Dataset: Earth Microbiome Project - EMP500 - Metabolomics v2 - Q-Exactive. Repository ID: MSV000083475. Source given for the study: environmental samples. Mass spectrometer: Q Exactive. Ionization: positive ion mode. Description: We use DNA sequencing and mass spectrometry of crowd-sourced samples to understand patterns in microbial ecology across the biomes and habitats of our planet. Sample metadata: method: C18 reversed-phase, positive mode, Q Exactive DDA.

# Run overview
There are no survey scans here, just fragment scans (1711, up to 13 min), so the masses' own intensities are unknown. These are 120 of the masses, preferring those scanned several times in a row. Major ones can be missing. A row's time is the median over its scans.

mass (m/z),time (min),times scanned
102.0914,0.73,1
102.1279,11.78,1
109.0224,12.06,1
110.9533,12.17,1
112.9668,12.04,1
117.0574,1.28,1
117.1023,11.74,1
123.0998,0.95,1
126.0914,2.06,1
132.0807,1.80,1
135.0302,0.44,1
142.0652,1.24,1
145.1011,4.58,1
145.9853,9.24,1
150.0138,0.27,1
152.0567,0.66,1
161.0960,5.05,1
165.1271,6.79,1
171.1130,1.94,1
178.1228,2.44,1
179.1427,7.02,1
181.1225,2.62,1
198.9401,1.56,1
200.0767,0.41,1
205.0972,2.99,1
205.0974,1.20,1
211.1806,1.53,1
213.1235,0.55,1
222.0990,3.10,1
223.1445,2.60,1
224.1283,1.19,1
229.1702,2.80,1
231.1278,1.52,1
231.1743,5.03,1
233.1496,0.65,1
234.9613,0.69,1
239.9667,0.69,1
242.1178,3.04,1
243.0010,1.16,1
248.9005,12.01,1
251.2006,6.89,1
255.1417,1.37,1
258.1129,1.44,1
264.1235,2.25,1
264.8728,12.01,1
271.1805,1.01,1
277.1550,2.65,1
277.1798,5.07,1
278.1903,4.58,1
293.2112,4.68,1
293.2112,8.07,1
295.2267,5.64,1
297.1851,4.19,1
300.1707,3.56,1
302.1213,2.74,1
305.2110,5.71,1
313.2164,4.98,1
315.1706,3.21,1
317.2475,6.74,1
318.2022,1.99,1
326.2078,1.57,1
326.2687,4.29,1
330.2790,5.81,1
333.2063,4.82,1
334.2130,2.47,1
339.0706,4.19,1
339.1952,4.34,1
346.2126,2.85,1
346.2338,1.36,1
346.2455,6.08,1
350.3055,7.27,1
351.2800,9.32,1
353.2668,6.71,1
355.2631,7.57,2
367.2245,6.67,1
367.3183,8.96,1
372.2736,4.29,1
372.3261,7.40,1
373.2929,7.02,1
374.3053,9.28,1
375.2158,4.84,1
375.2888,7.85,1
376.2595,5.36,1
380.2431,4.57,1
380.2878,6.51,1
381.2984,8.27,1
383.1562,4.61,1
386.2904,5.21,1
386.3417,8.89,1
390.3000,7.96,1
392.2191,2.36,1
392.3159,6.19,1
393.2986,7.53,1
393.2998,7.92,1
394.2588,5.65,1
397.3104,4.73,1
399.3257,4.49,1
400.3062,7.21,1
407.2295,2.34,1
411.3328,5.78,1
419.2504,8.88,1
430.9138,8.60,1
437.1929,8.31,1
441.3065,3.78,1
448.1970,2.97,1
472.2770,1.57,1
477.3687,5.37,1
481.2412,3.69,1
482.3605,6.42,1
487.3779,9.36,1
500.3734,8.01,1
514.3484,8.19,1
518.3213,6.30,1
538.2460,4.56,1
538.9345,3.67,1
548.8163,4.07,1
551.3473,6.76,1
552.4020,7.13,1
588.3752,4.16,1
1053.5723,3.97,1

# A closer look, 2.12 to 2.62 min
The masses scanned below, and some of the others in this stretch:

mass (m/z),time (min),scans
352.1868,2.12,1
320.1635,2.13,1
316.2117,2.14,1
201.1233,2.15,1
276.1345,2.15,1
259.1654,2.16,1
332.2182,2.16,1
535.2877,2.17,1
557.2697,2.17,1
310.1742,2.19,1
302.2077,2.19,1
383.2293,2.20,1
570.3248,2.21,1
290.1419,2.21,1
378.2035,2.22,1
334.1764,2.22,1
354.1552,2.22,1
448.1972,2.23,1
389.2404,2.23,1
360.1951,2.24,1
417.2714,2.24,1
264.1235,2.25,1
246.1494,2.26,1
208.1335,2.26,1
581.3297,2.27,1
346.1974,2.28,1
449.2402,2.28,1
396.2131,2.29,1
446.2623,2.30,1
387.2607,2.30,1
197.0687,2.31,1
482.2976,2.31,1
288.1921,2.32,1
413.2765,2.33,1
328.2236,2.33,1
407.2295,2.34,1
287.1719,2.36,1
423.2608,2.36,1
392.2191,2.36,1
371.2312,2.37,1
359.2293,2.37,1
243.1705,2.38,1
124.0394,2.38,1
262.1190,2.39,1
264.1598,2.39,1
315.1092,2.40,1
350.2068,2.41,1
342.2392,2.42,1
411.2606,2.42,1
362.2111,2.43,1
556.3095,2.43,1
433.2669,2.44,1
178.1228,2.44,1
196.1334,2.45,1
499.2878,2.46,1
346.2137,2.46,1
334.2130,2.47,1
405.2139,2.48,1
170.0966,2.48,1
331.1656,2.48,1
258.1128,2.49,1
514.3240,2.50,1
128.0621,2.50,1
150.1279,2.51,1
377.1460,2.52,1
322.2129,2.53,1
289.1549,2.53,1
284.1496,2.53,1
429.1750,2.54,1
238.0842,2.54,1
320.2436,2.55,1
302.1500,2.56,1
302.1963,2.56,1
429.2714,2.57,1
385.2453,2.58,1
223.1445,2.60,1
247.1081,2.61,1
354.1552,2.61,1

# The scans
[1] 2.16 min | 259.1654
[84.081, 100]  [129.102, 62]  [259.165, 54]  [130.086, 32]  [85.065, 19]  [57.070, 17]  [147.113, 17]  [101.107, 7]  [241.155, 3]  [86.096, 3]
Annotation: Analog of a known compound (CCCC=CC(=O)NC(CCCCN)C(=O)O); mass difference +15.9949, +O. (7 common, 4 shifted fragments) Formula C12H22N2O4, [M+H]+. Reads as an extra oxygen (hydroxylated or oxidized form). The scaffold is a hypothesis.

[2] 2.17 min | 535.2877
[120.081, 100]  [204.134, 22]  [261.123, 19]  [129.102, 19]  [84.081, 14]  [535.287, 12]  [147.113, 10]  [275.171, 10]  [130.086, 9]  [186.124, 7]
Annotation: Ion C25H39N6O7+, likely [M+H]+ of C25H38N6O7; structure open. Likely class: Polypeptides.
Possible structures for C25H38N6O7 [M+H]+ (probability): CC(=O)NC(C)C(=O)NC(Cc1ccccc1)C(=O)NC(C)C(=O)NCC(=O)NC(CCCCN)C(=O)O (in silico), p=20% | none of these, p=80%

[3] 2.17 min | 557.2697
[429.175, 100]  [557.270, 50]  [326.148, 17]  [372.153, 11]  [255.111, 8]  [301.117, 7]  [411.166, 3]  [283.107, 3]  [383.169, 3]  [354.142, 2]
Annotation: Comes out with scan 2, and together they fit one molecule, C25H38N6O7, as [M+H]+ there and [M+Na]+ here. That would make the ion C25H38N6NaO7+.
Possible structures for C25H38N6O7 [M+Na]+ (probability): CC(NC(=O)C(Cc1ccc(O)cc1)NC(=O)C1CCCN1)C(=O)NCC(=O)NC(CCCCN)C(=O)O (in silico), p=18% | none of these, p=82%

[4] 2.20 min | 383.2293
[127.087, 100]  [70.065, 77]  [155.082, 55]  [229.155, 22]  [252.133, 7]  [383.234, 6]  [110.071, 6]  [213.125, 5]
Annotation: Ion C18H31N4O5+, likely [M+H]+ of C18H30N4O5; structure open. Likely class: Polypeptides.
Possible structures for C18H30N4O5 [M+H]+ (probability): CC(C)CC(NC(=O)C1CCCN1C(=O)C1CCCN1C(=O)CN)C(=O)O (in silico), p=10% | CCC(C)C(NC(=O)C1CCCN1C(=O)C1CCCN1C(=O)CN)C(=O)O (in silico), p=6% | none of these, p=84%

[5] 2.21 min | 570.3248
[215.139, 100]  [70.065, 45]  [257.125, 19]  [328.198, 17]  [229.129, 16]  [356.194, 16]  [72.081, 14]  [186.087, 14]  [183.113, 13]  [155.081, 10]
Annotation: Peaks explained: 215.139 C10H19N2O3+, 70.065 C4H8N+. Ion C25H44N7O8+, likely [M+H]+ of C25H43N7O8; structure open. Likely class: Polypeptides.
Possible structures for C25H43N7O8 [M+H]+ (probability): CC(N)C(=O)NCC(=O)NCC(=O)NC(C)C(=O)NC(C(=O)N1CCCC1C(=O)NC(C(=O)O)C(C)C)C(C)C (in silico), p=7% | CC(NC(=O)CN)C(=O)NCC(=O)NC(C)C(=O)NC(C(=O)N1CCCC1C(=O)NC(C(=O)O)C(C)C)C(C)C (in silico), p=3% | none of these, p=90%

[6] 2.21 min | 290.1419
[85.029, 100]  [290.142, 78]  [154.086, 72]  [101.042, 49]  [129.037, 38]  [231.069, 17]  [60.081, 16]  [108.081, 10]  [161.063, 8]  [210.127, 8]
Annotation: Peaks explained: 154.086 C8H12NO2+, 101.042 C5H9S+, 85.029 C4H5O2+. Ion formula C13H24NO4S+; adduct and structure open. Likely class: Fatty Acyls.

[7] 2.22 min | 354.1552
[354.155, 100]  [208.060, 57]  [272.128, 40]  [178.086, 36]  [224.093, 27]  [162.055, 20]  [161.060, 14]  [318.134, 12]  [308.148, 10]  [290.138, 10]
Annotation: Ion C17H24NO7+, likely [M+H]+ of C17H23NO7; structure open.

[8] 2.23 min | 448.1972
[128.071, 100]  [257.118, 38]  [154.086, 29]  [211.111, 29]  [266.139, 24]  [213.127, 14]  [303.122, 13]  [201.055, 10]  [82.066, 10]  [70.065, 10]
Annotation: Tentative composition C23H30NO8+.

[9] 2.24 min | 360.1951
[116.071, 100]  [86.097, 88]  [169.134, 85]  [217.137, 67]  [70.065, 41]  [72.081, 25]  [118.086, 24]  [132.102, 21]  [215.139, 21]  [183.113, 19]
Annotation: Assigned product ions: 116.071 C5H10NO2+, 86.097 C5H12N+. Ion C16H30N3O4S+, likely [M+H]+ of C16H29N3O4S; structure open.

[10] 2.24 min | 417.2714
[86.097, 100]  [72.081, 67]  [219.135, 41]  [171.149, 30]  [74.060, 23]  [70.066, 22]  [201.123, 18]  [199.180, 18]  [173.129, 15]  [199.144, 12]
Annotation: Ion C19H37N4O6+, likely [M+H]+ of C19H36N4O6; structure open. Likely class: Polypeptides.
Possible structures for C19H36N4O6 [M+H]+ (probability): CCC(C)C(NC(=O)C(NC(=O)C(N)C(C)C)C(C)C)C(=O)NC(CO)C(=O)O (in silico), p=8% | CC(C)CC(NC(=O)C(NC(=O)C(N)C(C)C)C(C)C)C(=O)NC(CO)C(=O)O (in silico), p=3% | none of these, p=89%

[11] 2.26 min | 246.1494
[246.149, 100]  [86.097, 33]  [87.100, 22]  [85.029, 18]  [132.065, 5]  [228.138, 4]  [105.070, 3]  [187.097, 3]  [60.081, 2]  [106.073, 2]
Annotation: Tentative composition C15H20NO2+.

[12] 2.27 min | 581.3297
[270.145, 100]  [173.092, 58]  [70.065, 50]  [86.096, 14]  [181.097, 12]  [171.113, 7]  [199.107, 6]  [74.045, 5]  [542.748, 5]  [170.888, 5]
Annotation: Tentative composition C27H45N6O8+. The call may need more than this one scan.

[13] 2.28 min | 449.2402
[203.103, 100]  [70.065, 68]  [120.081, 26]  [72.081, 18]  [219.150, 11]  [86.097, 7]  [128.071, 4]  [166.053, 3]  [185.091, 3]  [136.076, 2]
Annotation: Ion C22H33N4O6+, likely [M+H]+ of C22H32N4O6; structure open. Likely class: Polypeptides.
Possible structures for C22H32N4O6 [M+H]+ (probability): CC(C)C(N)C(=O)NC(Cc1ccccc1)C(=O)N1CCCC1C(=O)NC(CO)C(=O)O (in silico), p=21% | none of these, p=79%

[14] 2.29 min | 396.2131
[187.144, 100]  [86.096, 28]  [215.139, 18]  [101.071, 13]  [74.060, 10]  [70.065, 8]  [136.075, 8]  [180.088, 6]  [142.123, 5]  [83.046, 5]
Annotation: Fragments: 215.139 C10H19N2O3+, 187.144 C9H19N2O2+, 101.071 C4H9N2O+, 86.096 C5H12N+, 74.060 C3H8NO+, 70.065 C4H8N+. Ion C19H30N3O6+, likely [M+H]+ of C19H29N3O6; structure open. Likely class: Polypeptides.
Possible structures for C19H29N3O6 [M+H]+ (probability): Thr-Leu-Tyr, CC(C)CC(NC(=O)C(N)C(C)O)C(=O)NC(Cc1ccc(O)cc1)C(=O)O, p=27% | Thr-Ile-Tyr, CCC(C)C(NC(=O)C(N)C(C)O)C(=O)NC(Cc1ccc(O)cc1)C(=O)O, p=11% | none of these, p=62%

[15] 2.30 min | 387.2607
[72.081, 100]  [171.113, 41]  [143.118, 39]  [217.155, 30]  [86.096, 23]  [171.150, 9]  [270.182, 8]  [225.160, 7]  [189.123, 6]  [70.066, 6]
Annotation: Ion C18H35N4O5+, likely [M+H]+ of C18H34N4O5; structure open. Likely class: Polypeptides.

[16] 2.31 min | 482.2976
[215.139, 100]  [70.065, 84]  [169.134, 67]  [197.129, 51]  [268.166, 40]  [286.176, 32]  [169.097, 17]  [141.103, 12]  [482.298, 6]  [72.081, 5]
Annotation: Fragments: 215.139 C10H19N2O3+, 169.134 C9H17N2O+, 70.065 C4H8N+. Ion C23H40N5O6+, likely [M+H]+ of C23H39N5O6; structure open. Likely class: Polypeptides.
Possible structures for C23H39N5O6 [M+H]+ (probability): CC(NC(=O)C(NC(=O)C1CCCN1)C(C)C)C(=O)N1CCCC1C(=O)NC(C(=O)O)C(C)C (in silico), p=7% | CC(NC(=O)C1CCCN1C(=O)C(N)C(C)C)C(=O)N1CCCC1C(=O)NC(C(=O)O)C(C)C (in silico), p=5% | none of these, p=88%

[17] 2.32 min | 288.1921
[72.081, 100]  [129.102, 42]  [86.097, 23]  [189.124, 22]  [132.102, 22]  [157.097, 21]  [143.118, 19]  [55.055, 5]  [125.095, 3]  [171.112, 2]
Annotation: Fragment formulas: 189.124 C8H17N2O3+, 129.102 C6H13N2O+, 86.097 C5H12N+, 72.081 C4H10N+. Ion C13H26N3O4+, likely [M+H]+ of C13H25N3O4; structure open. Likely class: Polypeptides.
Possible structures for C13H25N3O4 [M+H]+ (probability): Val-Gly-Ile, CCC(C)C(NC(=O)CNC(=O)C(N)C(C)C)C(=O)O, p=34% | Val-Gly-Leu, CC(C)CC(NC(=O)CNC(=O)C(N)C(C)C)C(=O)O, p=9% | none of these, p=57%

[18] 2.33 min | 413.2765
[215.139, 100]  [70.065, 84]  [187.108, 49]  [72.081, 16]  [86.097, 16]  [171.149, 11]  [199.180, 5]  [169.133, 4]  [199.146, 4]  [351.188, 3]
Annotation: Ion C20H37N4O5+, likely [M+H]+ of C20H36N4O5; structure open. Likely class: Polypeptides.
Possible structures for C20H36N4O5 [M+H]+ (probability): CC(C)C(N)C(=O)NC(C(=O)N1CCCC1C(=O)NC(C(=O)O)C(C)C)C(C)C (in silico), p=6% | CCC(C)C(NC(=O)C(N)CC(C)C)C(=O)N1CCCC1C(=O)NC(C)C(=O)O, p=4% | none of these, p=90%

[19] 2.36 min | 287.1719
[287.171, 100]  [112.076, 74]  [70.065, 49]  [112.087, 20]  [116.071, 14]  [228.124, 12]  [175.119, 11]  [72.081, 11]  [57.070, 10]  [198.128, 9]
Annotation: Tentative composition C12H23N4O4+. Likely class: Carboxylic acids and derivatives.

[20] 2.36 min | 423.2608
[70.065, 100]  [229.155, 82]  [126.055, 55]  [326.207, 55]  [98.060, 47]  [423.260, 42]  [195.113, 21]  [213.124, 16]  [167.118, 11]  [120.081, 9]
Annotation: Fragments: 229.155 C11H21N2O3+, 126.055 C6H8NO2+, 70.065 C4H8N+. Ion C21H35N4O5+, likely [M+H]+ of C21H34N4O5; structure open. Likely class: Polypeptides.
Possible structures for C21H34N4O5 [M+H]+ (probability): CC(C)CC(NC(=O)C1CCCN1C(=O)C1CCCN1C(=O)C1CCCN1)C(=O)O (in silico), p=9% | CCC(C)C(NC(=O)C1CCCN1C(=O)C1CCCN1C(=O)C1CCCN1)C(=O)O (in silico), p=9% | none of these, p=82%

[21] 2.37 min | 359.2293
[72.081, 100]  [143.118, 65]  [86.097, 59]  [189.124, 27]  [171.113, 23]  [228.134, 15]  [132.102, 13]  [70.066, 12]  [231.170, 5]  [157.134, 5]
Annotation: Peaks explained: 143.118 C7H15N2O+, 72.081 C4H10N+. Ion C16H31N4O5+, likely [M+H]+ of C16H30N4O5; structure open.

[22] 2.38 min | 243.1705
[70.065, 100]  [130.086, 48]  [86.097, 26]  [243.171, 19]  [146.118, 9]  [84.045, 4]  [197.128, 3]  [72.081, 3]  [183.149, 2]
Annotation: Ion C12H23N2O3+, likely [M+H]+ of C12H22N2O3; structure open. Likely class: Carboxylic acids and derivatives.

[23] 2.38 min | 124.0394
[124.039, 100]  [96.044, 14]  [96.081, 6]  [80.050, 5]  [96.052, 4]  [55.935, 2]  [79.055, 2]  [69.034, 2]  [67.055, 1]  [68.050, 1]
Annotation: Ion C6H6NO2+, likely [M+H]+ of C6H5NO2; structure open. Likely class: Pyridines and derivatives.
Possible structures for C6H5NO2 [M+H]+ (probability): nicotinic acid, O=C(O)c1cccnc1, p=44% | Isonicotinic acid, O=C(O)c1ccncc1, p=5% | none of these, p=51%

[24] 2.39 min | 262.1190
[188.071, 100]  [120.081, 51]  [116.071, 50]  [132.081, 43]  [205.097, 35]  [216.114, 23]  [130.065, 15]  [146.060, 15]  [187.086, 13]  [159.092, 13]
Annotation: Fragments: 188.071 C11H10NO2+, 120.081 C8H10N+. Likely Glycyl-tryptophan, NCC(=O)NC(Cc1c[nH]c2ccccc12)C(=O)O or a close isomer (C13H15N3O3, [M+H]+). Likely class: Carboxylic acids and derivatives.

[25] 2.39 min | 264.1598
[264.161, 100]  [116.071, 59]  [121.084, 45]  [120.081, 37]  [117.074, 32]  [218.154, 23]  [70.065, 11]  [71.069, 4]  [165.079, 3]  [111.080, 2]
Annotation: Ion C15H22NO3+, likely [M+H]+ of C15H21NO3; structure open.
Possible structures for C15H21NO3 [M+H]+ (probability): 2-(4-methylpentanoylamino)-3-phenylpropanoic acid, CC(C)CCC(=O)NC(Cc1ccccc1)C(=O)O, p=5% | Phe-C6:0, CCCCCC(=O)NC(Cc1ccccc1)C(=O)O, p=5% | none of these, p=90%

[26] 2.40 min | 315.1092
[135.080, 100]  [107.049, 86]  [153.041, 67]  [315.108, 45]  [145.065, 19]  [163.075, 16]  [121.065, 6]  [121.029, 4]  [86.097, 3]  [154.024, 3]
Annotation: Fragment formulas: 135.080 C9H11O+, 107.049 C7H7O+. Tentative composition C15H15N4O4+.

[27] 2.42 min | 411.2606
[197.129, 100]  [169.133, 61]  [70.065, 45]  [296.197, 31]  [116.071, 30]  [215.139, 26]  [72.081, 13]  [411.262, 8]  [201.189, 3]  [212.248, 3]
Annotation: Ion C20H35N4O5+, likely [M+H]+ of C20H34N4O5; structure open. Likely class: Polypeptides.
Possible structures for C20H34N4O5 [M+H]+ (probability): CC(C)C(N)C(=O)N1CCCC1C(=O)NC(C(=O)N1CCCC1C(=O)O)C(C)C (in silico), p=21% | Pro-Val-Val-Pro, CC(C)C(NC(=O)C1CCCN1)C(=O)NC(C(=O)N1CCCC1C(=O)O)C(C)C, p=4% | none of these, p=75%

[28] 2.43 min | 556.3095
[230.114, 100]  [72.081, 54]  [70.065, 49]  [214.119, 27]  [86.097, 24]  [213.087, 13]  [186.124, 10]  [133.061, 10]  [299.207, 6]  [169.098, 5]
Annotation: Fragments: 230.114 C9H16N3O4+, 72.081 C4H10N+. Ion C24H42N7O8+, likely [M+H]+ of C24H41N7O8; structure open. Likely class: Polypeptides.

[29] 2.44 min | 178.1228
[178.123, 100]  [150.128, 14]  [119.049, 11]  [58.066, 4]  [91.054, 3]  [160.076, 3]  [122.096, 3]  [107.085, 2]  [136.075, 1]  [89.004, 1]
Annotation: Ion formula C11H16NO+; adduct and structure open.

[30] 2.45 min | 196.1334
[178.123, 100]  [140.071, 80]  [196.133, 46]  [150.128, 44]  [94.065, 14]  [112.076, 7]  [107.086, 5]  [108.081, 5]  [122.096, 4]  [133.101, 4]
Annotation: Ion formula C11H18NO2+; adduct and structure open.

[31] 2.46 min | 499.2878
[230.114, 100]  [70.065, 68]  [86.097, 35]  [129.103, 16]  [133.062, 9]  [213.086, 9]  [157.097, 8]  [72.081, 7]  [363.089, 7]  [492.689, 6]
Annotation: Assigned product ions: 230.114 C9H16N3O4+, 70.065 C4H8N+. Ion C22H39N6O7+, likely [M+H]+ of C22H38N6O7; structure open.

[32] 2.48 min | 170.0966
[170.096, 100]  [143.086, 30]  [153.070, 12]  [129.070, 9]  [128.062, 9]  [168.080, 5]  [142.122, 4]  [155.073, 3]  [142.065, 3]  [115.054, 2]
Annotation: Ion formula C12H12N+; adduct and structure open.

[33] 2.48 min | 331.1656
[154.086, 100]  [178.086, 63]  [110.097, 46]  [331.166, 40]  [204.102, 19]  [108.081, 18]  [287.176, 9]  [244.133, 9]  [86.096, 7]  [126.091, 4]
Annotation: Tentative composition C18H23N2O4+.
Possible structures for C18H22N2O4 [M+H]+ (probability): COc1ccc(N(CN2C(=O)C3CCCCC3C2=O)C(C)=O)cc1, p=37% | none of these, p=63%

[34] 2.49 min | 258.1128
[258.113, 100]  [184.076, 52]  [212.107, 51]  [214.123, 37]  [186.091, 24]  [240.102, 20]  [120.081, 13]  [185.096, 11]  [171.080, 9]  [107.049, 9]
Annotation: Ion C15H16NO3+; neutral C15H15NO3, RDBE 9; structure open.

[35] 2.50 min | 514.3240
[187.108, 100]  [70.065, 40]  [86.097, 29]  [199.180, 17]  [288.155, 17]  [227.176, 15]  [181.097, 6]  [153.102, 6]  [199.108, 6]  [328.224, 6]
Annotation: Ion C24H44N5O7+, likely [M+H]+ of C24H43N5O7; structure open. Likely class: Polypeptides.

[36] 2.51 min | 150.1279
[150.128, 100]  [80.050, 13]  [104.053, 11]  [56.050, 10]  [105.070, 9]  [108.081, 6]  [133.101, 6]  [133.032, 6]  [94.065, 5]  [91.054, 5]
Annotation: Ion formula C10H16N+; adduct and structure open.

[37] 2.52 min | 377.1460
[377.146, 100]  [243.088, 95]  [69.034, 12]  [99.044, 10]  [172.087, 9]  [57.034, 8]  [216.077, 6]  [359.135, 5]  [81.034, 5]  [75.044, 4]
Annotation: Fragments: 243.088 C12H11N4O2+, 172.087 C10H10N3+, 99.044 C5H7O2+, 69.034 C4H5O+. C17H20N4O6, seen as [M+H]+. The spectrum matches Riboflavin, c1(C)cc2c(cc1C)nc1c(=O)[nH]c(=O)nc-1n2CC(O)C(O)C(O)CO (MSI level 2). Class: Pteridines and derivatives.

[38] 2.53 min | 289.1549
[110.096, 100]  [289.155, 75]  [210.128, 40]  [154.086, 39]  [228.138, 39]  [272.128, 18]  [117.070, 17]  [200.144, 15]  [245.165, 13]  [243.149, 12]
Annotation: Ion formula C16H21N2O3+; adduct and structure open.

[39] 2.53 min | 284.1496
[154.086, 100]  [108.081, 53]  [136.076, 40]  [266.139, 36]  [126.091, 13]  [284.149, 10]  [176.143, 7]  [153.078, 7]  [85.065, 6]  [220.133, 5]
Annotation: Fragment formulas: 154.086 C8H12NO2+, 108.081 C7H10N+. Ion formula C14H22NO5+; adduct and structure open.

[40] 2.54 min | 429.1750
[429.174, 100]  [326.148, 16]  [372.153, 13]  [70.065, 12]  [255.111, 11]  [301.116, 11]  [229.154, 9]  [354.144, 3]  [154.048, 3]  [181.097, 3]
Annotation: Peaks explained: 372.153 C17H23N3NaO5+, 326.148 C16H21N3NaO3+. Ion C19H26N4NaO6+, likely [M+Na]+ of C19H26N4O6; structure open. Likely class: Polypeptides.
Possible structures for C19H26N4O6 [M+Na]+ (probability): CC(=O)NC(C)C(=O)NC(Cc1ccccc1)C(=O)NC(C)C(=O)NCC(=O)O (in silico), p=16% | none of these, p=84%

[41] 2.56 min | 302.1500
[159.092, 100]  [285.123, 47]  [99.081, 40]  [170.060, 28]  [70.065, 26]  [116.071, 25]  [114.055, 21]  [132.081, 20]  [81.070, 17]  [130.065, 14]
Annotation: Fragment formulas: 285.123 C16H17N2O3+, 170.060 C11H8NO+, 159.092 C10H11N2+, 116.071 C5H10NO2+, 99.081 C6H11O+, 70.065 C4H8N+. [M+H]+ of C16H19N3O3: trp-pro, NC(Cc1c[nH]c2ccccc12)C(=O)N1CCCC1C(=O)O, or an isomer much like it. Likely class: Carboxylic acids and derivatives.

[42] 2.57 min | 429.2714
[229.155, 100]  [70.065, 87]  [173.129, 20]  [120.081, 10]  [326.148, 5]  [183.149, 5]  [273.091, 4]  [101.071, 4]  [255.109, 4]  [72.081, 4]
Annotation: Ion C20H37N4O6+, likely [M+H]+ of C20H36N4O6; structure open.
Possible structures for C20H36N4O6 [M+H]+ (probability): CCC(C)C(NC(=O)C1CCCN1C(=O)C(NC(=O)C(N)C(C)O)C(C)C)C(=O)O (in silico), p=9% | CC(C)CC(NC(=O)C1CCCN1C(=O)C(NC(=O)C(N)C(C)O)C(C)C)C(=O)O (in silico), p=3% | none of these, p=88%

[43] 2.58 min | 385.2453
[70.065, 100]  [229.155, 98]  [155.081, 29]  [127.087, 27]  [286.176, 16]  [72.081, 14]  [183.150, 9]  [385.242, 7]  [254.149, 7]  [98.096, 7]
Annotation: Fragments: 229.155 C11H21N2O3+, 70.065 C4H8N+. Ion C18H33N4O5+, likely [M+H]+ of C18H32N4O5; structure open. Likely class: Polypeptides.
Possible structures for C18H32N4O5 [M+H]+ (probability): CC(C)CC(NC(=O)C1CCCN1C(=O)CNC(=O)C(N)C(C)C)C(=O)O (in silico), p=4% | CCC(C)C(NC(=O)C1CCCN1C(=O)CNC(=O)C(N)C(C)C)C(=O)O (in silico), p=4% | CCC(C)C(NC(=O)C1CCCN1C(=O)C(NC(=O)CN)C(C)C)C(=O)O (in silico), p=3% | none of these, p=89%

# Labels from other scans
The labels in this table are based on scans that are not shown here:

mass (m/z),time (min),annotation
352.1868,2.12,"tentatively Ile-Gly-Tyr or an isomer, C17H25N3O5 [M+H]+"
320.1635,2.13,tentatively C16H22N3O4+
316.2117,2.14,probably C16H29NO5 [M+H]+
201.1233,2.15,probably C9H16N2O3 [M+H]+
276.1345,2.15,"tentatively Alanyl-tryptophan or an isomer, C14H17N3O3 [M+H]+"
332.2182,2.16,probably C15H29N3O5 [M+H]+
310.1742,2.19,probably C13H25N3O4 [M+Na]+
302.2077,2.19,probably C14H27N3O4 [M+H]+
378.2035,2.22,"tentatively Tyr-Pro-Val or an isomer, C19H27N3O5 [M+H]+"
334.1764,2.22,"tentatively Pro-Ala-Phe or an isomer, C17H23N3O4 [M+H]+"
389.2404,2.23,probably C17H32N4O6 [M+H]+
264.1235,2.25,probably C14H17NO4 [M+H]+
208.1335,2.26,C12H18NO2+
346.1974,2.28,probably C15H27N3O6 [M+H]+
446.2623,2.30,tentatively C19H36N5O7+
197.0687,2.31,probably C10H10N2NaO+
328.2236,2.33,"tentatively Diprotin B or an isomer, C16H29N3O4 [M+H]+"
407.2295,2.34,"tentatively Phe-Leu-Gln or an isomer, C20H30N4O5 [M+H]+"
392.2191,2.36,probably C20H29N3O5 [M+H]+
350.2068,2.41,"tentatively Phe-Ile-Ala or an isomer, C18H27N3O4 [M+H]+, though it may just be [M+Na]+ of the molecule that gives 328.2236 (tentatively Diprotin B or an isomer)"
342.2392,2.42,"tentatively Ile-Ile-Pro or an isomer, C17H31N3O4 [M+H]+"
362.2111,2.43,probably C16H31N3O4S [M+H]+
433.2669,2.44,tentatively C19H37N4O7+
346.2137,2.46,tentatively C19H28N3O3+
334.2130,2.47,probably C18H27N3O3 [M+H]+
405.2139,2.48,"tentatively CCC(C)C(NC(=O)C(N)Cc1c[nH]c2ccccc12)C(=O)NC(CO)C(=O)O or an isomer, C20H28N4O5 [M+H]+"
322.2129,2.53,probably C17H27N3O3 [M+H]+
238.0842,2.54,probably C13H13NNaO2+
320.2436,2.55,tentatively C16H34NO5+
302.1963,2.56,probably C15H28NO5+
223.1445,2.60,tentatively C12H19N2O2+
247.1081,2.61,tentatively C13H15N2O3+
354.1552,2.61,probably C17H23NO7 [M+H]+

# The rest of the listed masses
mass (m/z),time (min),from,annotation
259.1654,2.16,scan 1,probably C12H22N2O4 [M+H]+
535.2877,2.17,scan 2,probably C25H38N6O7 [M+H]+
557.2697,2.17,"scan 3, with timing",probably [M+Na]+ of the molecule that gives 535.2877 (C25H38N6O7)
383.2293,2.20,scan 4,probably C18H30N4O5 [M+H]+
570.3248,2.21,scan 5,probably C25H43N7O8 [M+H]+
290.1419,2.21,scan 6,C13H24NO4S+
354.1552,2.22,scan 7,probably C17H23NO7 [M+H]+
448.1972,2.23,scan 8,tentatively C23H30NO8+
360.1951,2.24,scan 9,probably C16H29N3O4S [M+H]+
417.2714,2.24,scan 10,probably C19H36N4O6 [M+H]+
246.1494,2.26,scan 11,tentatively C15H20NO2+
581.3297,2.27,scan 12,tentatively C27H45N6O8+
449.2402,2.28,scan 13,probably C22H32N4O6 [M+H]+
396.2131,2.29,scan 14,probably C19H29N3O6 [M+H]+
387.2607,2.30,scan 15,probably C18H34N4O5 [M+H]+
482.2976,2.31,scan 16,probably C23H39N5O6 [M+H]+
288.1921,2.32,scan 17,probably C13H25N3O4 [M+H]+
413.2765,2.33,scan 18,probably C20H36N4O5 [M+H]+
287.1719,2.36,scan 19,tentatively C12H23N4O4+
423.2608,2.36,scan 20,probably C21H34N4O5 [M+H]+
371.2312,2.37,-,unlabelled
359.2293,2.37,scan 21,probably C16H30N4O5 [M+H]+
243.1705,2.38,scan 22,probably C12H22N2O3 [M+H]+
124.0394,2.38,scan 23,probably C6H5NO2 [M+H]+
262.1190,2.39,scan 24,"likely Glycyl-tryptophan or an isomer, C13H15N3O3 [M+H]+"
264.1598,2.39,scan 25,probably C15H21NO3 [M+H]+
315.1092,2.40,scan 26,tentatively C15H15N4O4+
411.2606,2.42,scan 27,probably C20H34N4O5 [M+H]+
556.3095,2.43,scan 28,probably C24H41N7O8 [M+H]+
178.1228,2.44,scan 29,C11H16NO+
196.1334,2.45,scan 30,C11H18NO2+
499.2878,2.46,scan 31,probably C22H38N6O7 [M+H]+
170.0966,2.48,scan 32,C12H12N+
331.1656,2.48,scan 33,tentatively C18H23N2O4+
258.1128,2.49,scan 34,C15H16NO3+
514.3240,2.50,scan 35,probably C24H43N5O7 [M+H]+
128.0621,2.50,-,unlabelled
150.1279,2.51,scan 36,C10H16N+
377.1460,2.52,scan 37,"putatively Riboflavin, C17H20N4O6 [M+H]+"
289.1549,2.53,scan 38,C16H21N2O3+
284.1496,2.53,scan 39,C14H22NO5+
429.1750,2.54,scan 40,probably C19H26N4O6 [M+Na]+
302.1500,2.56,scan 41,"trp-pro or an isomer, C16H19N3O3 [M+H]+"
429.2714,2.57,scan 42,probably C20H36N4O6 [M+H]+
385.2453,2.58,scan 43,probably C18H32N4O5 [M+H]+

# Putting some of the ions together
- At 2.17 min, 2 masses probably come from one molecule, C25H38N6O7: 535.2877 [M+H]+ and 557.2697 [M+Na]+.